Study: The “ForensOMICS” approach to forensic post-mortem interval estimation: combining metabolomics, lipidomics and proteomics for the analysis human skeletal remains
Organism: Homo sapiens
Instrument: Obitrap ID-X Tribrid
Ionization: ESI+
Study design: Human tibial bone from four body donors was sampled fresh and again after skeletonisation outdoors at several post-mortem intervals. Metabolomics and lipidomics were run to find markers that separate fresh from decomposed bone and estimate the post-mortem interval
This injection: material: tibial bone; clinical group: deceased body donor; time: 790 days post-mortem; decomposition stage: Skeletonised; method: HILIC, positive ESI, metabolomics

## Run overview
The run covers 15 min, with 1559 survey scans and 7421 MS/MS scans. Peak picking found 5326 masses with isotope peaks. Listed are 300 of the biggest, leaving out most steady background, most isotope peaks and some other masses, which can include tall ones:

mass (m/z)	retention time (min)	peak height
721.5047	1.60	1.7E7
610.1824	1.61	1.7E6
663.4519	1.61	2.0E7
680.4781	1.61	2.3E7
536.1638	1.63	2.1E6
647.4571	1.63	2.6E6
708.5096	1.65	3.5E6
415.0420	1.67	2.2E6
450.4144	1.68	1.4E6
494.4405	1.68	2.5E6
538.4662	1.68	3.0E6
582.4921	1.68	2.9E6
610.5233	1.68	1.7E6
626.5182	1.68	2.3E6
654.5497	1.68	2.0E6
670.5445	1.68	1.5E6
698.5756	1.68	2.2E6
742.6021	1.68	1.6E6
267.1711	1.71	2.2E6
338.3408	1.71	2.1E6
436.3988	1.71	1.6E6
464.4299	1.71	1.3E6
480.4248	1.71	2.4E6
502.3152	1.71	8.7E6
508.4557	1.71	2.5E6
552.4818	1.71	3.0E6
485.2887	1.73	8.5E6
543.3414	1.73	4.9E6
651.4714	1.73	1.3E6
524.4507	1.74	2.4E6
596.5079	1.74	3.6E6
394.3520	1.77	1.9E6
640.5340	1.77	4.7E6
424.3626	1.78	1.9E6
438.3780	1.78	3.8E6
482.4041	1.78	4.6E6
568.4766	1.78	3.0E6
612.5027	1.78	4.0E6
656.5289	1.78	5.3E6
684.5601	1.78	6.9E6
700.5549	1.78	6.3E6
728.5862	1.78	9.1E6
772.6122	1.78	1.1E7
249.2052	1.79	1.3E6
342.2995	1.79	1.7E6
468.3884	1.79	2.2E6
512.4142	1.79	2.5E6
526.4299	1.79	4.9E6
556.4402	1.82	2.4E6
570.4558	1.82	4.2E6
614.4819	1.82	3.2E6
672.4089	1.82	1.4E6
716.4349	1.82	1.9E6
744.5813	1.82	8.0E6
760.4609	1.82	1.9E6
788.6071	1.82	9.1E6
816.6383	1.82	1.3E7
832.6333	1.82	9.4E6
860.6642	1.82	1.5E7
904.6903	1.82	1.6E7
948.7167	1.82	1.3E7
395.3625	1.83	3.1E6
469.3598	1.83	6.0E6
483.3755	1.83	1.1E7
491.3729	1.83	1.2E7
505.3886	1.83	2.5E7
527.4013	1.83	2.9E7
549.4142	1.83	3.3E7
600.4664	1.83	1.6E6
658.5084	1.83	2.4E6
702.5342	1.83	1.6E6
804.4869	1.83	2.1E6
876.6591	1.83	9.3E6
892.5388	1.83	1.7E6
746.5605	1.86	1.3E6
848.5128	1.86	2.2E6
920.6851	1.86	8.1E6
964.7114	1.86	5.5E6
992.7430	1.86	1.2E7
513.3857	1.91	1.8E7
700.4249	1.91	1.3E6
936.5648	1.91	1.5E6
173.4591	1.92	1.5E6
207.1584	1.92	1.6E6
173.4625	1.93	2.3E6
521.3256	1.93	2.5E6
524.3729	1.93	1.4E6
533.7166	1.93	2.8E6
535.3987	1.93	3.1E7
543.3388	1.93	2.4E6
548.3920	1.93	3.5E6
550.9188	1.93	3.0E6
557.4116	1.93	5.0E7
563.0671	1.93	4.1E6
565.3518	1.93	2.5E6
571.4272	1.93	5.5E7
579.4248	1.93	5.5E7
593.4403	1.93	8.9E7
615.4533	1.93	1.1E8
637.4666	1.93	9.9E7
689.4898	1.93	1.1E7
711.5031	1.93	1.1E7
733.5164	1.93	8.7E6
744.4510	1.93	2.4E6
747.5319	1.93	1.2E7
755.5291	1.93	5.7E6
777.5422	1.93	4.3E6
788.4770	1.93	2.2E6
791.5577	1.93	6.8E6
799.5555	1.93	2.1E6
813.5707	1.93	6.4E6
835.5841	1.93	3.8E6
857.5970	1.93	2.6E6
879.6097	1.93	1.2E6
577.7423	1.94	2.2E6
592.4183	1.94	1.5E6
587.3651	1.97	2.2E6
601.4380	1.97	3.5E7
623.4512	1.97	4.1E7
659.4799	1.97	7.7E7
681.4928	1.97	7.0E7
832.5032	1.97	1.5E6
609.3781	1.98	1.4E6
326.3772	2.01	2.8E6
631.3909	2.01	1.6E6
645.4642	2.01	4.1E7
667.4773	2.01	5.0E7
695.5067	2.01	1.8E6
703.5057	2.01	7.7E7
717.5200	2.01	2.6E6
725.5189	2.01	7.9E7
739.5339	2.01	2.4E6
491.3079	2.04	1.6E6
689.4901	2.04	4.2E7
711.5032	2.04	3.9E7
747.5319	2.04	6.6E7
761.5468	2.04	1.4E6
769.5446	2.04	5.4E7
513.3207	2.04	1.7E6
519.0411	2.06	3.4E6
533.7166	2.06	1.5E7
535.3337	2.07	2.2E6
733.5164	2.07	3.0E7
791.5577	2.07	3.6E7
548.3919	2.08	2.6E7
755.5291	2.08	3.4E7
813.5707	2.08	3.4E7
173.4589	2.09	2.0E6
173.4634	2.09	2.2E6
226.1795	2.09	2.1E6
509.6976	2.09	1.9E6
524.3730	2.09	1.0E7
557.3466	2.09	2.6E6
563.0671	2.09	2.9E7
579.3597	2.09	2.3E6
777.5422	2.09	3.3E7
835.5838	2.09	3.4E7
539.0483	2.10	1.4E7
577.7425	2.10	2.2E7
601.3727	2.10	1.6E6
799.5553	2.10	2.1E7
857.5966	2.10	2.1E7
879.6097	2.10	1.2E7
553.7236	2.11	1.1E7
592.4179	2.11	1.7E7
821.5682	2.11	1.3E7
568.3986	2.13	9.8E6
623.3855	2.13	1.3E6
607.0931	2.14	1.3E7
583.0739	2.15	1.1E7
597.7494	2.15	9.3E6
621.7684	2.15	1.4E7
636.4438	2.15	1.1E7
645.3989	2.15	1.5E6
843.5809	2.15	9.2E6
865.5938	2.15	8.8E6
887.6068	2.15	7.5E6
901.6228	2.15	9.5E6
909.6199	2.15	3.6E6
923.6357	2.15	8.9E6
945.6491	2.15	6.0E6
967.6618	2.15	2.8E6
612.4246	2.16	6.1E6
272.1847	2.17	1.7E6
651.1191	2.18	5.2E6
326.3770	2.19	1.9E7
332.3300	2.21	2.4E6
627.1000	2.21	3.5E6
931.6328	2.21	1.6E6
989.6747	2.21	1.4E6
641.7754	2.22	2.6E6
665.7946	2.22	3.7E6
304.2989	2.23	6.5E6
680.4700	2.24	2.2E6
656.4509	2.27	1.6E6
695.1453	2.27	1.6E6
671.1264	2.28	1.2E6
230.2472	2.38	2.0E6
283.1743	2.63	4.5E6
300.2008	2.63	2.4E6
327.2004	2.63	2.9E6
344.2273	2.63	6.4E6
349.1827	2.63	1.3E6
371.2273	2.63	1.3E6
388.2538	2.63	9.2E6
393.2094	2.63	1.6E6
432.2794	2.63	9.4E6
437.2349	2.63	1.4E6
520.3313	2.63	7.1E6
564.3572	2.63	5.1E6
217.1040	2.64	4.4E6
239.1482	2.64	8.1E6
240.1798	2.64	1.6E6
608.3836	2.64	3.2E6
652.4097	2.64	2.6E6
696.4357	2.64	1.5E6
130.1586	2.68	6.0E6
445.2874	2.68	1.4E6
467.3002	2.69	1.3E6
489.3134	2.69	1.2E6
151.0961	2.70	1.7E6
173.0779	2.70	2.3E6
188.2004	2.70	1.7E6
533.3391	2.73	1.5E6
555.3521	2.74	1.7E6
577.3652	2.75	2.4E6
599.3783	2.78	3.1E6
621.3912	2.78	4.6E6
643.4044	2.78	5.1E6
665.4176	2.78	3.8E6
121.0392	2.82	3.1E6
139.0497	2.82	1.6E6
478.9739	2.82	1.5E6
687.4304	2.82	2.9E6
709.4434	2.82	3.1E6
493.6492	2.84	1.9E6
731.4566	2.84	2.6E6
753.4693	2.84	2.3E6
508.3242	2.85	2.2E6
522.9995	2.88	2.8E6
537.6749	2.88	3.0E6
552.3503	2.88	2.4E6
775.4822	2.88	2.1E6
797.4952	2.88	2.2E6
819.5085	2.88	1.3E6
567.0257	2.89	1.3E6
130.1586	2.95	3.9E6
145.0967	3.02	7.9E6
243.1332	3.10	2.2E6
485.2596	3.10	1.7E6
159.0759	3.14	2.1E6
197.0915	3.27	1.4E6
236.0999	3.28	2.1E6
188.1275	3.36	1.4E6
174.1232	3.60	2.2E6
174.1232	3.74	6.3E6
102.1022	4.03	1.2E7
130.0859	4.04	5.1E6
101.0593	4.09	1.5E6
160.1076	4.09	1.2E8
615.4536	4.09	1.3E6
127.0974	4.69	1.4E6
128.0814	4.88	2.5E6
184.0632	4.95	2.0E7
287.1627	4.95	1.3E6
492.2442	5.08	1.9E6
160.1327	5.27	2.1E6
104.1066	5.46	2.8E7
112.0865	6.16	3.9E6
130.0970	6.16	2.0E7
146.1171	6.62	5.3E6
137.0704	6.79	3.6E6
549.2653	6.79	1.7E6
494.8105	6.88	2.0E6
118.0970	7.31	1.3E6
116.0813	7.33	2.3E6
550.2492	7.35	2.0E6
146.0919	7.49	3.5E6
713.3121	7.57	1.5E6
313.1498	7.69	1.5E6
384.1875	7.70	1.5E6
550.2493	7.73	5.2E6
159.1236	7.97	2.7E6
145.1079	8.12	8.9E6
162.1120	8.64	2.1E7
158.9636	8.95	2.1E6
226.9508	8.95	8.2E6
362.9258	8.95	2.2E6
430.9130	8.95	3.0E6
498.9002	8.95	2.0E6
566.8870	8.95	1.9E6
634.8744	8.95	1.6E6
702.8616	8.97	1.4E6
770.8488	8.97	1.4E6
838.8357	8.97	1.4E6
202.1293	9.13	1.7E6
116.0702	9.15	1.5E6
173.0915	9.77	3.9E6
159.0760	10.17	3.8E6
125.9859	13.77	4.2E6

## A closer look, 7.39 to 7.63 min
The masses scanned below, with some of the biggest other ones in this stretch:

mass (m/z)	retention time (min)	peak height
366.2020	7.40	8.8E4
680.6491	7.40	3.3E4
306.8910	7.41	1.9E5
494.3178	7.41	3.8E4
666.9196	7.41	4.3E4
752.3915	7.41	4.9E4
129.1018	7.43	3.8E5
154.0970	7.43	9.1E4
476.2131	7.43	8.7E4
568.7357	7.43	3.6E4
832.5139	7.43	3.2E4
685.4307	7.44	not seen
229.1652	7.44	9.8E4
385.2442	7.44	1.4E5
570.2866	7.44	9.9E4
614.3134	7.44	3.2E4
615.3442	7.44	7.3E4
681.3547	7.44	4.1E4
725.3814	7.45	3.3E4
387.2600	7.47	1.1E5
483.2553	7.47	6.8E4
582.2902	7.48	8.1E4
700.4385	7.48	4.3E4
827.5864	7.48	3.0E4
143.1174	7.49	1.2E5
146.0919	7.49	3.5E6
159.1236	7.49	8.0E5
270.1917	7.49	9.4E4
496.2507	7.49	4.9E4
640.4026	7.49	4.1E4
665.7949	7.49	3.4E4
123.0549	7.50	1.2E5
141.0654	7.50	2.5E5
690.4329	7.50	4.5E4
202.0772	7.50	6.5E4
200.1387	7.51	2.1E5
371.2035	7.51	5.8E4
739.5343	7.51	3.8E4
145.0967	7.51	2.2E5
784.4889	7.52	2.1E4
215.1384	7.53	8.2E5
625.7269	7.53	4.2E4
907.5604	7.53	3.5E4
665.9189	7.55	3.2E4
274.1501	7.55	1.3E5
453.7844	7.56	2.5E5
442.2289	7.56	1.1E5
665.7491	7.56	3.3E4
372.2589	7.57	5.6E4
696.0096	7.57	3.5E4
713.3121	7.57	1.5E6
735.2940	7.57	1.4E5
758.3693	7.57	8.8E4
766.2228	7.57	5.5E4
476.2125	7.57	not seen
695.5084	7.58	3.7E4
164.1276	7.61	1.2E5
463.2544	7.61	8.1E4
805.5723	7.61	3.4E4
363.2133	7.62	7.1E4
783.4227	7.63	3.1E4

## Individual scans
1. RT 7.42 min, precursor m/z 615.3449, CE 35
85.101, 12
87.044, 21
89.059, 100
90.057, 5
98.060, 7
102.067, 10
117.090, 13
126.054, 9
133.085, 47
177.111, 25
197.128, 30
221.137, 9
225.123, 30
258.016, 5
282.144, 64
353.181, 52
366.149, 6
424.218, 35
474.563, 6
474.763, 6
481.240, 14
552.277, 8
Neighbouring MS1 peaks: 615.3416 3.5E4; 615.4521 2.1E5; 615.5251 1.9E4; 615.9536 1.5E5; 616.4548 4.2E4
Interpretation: Unassigned. The spectrum may be mixed.

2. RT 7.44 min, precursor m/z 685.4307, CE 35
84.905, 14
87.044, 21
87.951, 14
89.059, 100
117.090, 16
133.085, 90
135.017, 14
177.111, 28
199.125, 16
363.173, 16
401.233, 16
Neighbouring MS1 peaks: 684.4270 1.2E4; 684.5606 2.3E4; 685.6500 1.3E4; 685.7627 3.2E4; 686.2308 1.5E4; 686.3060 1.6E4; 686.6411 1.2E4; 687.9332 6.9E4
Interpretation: Not annotated.

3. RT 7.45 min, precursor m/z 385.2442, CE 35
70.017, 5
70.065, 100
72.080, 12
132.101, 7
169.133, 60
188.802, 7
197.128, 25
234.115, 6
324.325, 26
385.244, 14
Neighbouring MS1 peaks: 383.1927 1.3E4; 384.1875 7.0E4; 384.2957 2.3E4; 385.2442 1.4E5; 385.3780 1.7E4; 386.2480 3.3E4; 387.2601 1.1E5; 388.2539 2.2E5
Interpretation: Ion formula probably C18H33N4O5+. (p = 0.66)

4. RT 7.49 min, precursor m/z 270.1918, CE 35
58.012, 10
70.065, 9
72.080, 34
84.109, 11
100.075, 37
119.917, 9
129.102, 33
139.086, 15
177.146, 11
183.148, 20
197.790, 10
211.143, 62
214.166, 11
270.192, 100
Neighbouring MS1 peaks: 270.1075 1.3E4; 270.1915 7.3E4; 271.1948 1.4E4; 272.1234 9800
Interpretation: Ion C12H24N5O2+, likely [M+H]+ of C12H23N5O2; structure open. (p = 0.83) Class: Carboxylic acids and derivatives.

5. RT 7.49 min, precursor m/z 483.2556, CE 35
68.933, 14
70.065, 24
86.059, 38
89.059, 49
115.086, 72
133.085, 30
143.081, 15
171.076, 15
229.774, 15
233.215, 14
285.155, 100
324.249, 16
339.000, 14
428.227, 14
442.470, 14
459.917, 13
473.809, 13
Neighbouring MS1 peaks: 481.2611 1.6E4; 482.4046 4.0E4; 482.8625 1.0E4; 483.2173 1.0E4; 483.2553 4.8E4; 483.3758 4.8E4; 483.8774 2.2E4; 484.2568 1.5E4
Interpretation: Unassigned. The spectrum may be mixed.

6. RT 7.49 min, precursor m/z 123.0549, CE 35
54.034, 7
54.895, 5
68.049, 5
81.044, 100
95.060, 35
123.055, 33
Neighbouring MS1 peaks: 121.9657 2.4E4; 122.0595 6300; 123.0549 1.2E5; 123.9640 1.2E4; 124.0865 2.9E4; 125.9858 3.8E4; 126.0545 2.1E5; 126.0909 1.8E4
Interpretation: Precursor loses CO to 95.060, C2H2O to 81.044. [M+H-H2O]+ of C6H8N2O2, probably imidazole propionate, O=C(O)CCc1c[nH]cn1. (p = 0.81). Class: Azoles.
Chance of each structure for C6H8N2O2 [M+H-H2O]+: imidazole propionate, O=C(O)CCc1c[nH]cn1, p=0.81; not listed, p=0.19

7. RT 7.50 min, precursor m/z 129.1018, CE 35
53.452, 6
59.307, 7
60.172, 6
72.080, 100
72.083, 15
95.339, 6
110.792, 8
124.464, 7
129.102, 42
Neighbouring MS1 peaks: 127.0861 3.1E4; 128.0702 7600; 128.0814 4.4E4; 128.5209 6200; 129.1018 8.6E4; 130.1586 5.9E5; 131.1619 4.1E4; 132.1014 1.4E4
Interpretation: Ion C6H13N2O+, likely [M+H]+ of C6H12N2O; structure open. (p = 0.79)

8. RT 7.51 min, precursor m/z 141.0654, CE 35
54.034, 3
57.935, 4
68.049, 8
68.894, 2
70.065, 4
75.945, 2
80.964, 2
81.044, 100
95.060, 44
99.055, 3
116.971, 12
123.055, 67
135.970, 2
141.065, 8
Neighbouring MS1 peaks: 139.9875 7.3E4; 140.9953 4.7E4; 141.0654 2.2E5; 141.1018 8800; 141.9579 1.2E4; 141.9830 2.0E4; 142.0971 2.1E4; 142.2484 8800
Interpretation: Comes out with scan 6, and the two masses fit one molecule, C6H8N2O2, as [M+H-H2O]+ there and [M+H]+ here. Precursor loses H2O to 123.055, CH2O2 to 95.060, C2H4O2 to 81.044. Tentatively imidazole propionate, O=C(O)CCc1c[nH]cn1 (C6H8N2O2, [M+H]+). (p = 0.69). Class: Azoles.
Chance of each structure for C6H8N2O2 [M+H]+: imidazole propionate, O=C(O)CCc1c[nH]cn1, p=0.69; not listed, p=0.31

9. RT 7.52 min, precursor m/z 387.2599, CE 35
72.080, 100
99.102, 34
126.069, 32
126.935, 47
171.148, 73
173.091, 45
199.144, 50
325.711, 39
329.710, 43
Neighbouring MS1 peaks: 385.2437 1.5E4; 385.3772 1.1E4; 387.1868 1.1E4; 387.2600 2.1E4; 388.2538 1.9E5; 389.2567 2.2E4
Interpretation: Ion C18H35N4O5+, likely [M+H]+ of C18H34N4O5; structure open. (p = 0.92). Class: Polypeptides. A better scan would help confirm this.
Chance of each structure for C18H34N4O5 [M+H]+: CC(NC(=O)C(NC(=O)C(NC(=O)C(N)C(C)C)C(C)C)C(C)C)C(=O)O (in silico), p=0.12; not listed, p=0.88

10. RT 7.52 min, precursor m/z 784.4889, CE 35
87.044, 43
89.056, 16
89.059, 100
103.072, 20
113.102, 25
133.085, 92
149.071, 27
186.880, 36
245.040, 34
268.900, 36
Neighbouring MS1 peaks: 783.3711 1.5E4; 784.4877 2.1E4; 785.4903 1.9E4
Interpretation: Unassigned.

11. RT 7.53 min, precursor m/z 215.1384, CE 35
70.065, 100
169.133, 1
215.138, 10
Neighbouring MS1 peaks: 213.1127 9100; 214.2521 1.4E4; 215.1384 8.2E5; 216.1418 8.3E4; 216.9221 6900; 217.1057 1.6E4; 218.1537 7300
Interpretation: Ion C10H19N2O3+, likely [M+H]+ of C10H18N2O3; structure open. (p = 0.80). Class: Carboxylic acids and derivatives.
Chance of each structure for C10H18N2O3 [M+H]+: H-Pro-Val-OH, CC(C)C(NC(=O)C1CCCN1)C(=O)O, p=0.15; not listed, p=0.85

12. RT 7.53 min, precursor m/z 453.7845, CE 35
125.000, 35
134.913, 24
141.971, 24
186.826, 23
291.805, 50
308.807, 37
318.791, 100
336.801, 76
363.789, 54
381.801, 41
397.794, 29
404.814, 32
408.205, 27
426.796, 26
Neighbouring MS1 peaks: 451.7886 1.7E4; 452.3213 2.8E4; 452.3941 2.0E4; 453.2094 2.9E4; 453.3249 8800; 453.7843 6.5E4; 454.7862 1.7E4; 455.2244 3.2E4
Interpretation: Reads as inorganic or metal-containing ion. (p = 0.65)

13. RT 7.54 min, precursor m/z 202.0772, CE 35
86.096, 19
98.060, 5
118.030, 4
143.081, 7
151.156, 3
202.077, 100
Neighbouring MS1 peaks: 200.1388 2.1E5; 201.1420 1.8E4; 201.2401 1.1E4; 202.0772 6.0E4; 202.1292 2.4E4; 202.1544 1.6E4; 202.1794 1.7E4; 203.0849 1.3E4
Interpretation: Not annotated.

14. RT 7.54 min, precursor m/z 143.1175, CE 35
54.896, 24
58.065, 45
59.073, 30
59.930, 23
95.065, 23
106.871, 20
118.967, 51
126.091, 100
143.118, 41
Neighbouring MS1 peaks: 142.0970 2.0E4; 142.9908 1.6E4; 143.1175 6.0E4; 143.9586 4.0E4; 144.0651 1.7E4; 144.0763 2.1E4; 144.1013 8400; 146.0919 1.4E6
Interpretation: Precursor loses NH3 to 126.091. Ion formula C7H15N2O+; adduct and structure open. A better scan would help confirm this. (p = 0.98)

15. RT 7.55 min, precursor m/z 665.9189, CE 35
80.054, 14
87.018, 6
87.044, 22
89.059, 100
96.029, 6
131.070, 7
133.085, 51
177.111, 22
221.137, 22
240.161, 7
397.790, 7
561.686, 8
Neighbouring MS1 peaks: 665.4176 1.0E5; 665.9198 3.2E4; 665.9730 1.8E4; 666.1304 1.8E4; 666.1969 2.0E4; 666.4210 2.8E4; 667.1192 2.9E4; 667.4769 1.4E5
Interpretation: Unassigned. The spectrum may be mixed.

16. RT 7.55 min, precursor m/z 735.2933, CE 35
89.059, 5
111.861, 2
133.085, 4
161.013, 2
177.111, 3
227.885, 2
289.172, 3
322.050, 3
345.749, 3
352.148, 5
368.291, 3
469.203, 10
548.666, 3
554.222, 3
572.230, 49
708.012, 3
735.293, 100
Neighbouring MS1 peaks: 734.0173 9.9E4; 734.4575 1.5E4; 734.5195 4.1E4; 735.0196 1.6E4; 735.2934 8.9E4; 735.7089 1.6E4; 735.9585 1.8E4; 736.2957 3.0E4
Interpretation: Ion formula probably C34H44N6NaO11+. (p = 0.66)

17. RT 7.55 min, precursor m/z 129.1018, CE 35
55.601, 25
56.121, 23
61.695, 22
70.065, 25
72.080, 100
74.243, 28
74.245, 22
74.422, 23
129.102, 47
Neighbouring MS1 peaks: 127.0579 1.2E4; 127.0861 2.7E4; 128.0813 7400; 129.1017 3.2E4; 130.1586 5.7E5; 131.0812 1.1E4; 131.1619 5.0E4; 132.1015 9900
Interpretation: Ion C6H13N2O+, likely [M+H]+ of C6H12N2O; structure open.

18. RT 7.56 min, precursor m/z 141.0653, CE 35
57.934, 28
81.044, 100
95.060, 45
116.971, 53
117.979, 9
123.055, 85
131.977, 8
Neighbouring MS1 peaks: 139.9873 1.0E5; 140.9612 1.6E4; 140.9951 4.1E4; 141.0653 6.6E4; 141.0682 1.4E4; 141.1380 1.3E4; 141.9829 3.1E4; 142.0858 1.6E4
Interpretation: Appears at about the same time as scan 6, and the two masses fit one molecule, C6H8N2O2, as [M+H-H2O]+ there and [M+H]+ here. Precursor loses H2O to 123.055, CH2O2 to 95.060, C2H4O2 to 81.044. Tentatively imidazole propionate, O=C(O)CCc1c[nH]cn1 (C6H8N2O2, [M+H]+). (p = 0.51) Class: Azoles. The spectrum may be mixed.
Chance of each structure for C6H8N2O2 [M+H]+: imidazole propionate, O=C(O)CCc1c[nH]cn1, p=0.51; 2-(1,2-dihydropyrazin-2-yl)acetic acid, O=C(O)CC1C=NC=CN1, p=0.05; not listed, p=0.44

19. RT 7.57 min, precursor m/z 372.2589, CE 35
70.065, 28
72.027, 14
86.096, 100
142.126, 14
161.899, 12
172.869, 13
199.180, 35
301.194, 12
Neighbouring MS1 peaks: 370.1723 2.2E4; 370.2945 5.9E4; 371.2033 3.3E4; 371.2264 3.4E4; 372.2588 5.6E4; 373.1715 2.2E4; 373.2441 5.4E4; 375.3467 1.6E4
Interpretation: No annotation.

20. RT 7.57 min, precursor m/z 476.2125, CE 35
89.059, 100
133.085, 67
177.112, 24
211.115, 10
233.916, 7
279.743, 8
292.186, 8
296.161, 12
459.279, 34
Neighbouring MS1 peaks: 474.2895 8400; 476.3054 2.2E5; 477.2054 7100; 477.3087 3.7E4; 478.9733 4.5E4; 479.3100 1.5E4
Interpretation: Unassigned.

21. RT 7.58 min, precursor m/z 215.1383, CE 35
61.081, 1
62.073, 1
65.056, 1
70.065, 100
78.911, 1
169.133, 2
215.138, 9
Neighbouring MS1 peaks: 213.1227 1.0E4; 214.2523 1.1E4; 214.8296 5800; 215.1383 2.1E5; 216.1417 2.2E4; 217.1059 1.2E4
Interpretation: Ion formula probably C10H19N2O3+. (p = 0.87)

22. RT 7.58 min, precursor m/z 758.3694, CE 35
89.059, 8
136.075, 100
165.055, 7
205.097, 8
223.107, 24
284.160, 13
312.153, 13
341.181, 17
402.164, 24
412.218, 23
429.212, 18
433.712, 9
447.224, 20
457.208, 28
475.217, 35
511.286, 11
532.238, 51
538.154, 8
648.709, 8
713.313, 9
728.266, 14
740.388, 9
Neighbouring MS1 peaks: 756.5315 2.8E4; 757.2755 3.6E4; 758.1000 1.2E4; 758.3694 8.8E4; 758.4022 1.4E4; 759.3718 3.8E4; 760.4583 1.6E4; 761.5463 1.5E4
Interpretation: Unassigned.

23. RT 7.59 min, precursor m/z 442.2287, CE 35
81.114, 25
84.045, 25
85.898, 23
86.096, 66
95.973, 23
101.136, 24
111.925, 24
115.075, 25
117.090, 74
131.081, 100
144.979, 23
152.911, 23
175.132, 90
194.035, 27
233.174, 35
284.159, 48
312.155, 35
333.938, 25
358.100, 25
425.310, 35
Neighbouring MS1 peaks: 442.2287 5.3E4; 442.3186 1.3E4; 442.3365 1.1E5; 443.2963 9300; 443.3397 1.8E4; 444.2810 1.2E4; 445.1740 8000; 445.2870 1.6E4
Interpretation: Unassigned. The spectrum may be mixed.

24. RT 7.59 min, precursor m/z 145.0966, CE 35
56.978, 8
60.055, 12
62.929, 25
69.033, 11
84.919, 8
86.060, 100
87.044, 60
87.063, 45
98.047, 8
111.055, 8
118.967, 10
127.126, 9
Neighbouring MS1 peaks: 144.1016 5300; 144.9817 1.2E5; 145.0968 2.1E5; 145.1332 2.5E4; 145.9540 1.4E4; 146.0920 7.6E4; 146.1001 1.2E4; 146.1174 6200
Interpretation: Ion C6H13N2O2+, likely [M+H]+ of C6H12N2O2; structure open. (p = 0.91). Class: Carboxylic acids and derivatives.
Chance of each structure for C6H12N2O2 [M+H]+: CC(N)=NCCCC(=O)O (in silico), p=0.22; not listed, p=0.78

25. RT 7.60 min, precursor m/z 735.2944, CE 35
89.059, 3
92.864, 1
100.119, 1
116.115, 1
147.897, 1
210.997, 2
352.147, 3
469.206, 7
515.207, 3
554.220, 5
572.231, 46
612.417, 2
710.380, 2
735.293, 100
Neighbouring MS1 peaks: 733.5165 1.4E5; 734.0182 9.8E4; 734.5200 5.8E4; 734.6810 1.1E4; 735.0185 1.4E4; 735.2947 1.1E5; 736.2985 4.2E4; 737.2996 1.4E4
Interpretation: Ion formula probably C34H44N6NaO11+. (p = 0.66)

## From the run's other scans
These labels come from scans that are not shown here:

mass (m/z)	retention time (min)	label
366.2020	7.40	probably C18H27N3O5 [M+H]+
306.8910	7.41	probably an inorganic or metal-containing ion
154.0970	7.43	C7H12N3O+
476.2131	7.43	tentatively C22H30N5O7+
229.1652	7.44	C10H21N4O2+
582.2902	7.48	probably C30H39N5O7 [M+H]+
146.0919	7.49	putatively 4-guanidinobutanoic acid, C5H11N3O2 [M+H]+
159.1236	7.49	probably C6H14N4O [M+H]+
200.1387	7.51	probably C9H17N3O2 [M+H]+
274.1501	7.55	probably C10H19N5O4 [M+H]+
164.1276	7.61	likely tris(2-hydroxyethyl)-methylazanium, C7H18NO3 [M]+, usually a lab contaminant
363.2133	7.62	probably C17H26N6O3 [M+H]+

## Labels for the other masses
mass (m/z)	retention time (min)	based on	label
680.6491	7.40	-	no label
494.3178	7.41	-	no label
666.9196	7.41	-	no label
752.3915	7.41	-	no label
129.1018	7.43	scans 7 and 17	probably C6H12N2O [M+H]+
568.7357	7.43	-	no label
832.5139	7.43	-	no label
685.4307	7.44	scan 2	no label
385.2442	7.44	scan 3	tentatively C18H33N4O5+
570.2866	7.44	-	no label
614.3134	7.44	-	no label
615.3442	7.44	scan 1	no label
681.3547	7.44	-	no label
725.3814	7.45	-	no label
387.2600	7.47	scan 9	probably C18H34N4O5 [M+H]+
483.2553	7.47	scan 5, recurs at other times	no label (perhaps background, or a peak's tail)
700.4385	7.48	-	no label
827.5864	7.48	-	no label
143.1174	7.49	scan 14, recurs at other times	probably C7H15N2O+ (perhaps background, or a peak's tail)
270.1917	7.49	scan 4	probably C12H23N5O2 [M+H]+
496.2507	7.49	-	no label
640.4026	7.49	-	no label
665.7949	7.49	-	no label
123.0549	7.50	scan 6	likely imidazole propionate, C6H8N2O2 [M+H-H2O]+
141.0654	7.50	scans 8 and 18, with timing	probably [M+H]+ of the molecule that gives 123.0549 (likely imidazole propionate)
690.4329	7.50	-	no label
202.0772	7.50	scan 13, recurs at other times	no label (perhaps background, or a peak's tail)
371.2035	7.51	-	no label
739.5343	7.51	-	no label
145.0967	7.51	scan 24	probably C6H12N2O2 [M+H]+
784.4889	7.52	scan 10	no label
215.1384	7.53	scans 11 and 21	probably C10H18N2O3 [M+H]+
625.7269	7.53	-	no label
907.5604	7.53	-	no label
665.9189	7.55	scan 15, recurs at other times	no label (perhaps background, or a peak's tail)
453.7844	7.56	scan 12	probably an inorganic or metal-containing ion
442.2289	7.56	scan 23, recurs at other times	no label (perhaps background, or a peak's tail)
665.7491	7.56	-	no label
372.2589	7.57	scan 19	no label
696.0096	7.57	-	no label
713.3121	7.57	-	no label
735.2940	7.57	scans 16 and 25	tentatively C34H44N6NaO11+
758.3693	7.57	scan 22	no label
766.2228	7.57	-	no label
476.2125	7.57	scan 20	no label
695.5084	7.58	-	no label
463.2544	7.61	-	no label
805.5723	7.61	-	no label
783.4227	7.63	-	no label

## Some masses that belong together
- At 7.50 min, 2 masses probably come from one molecule, likely imidazole propionate (C6H8N2O2): 123.0549 [M+H-H2O]+ and 141.0654 [M+H]+.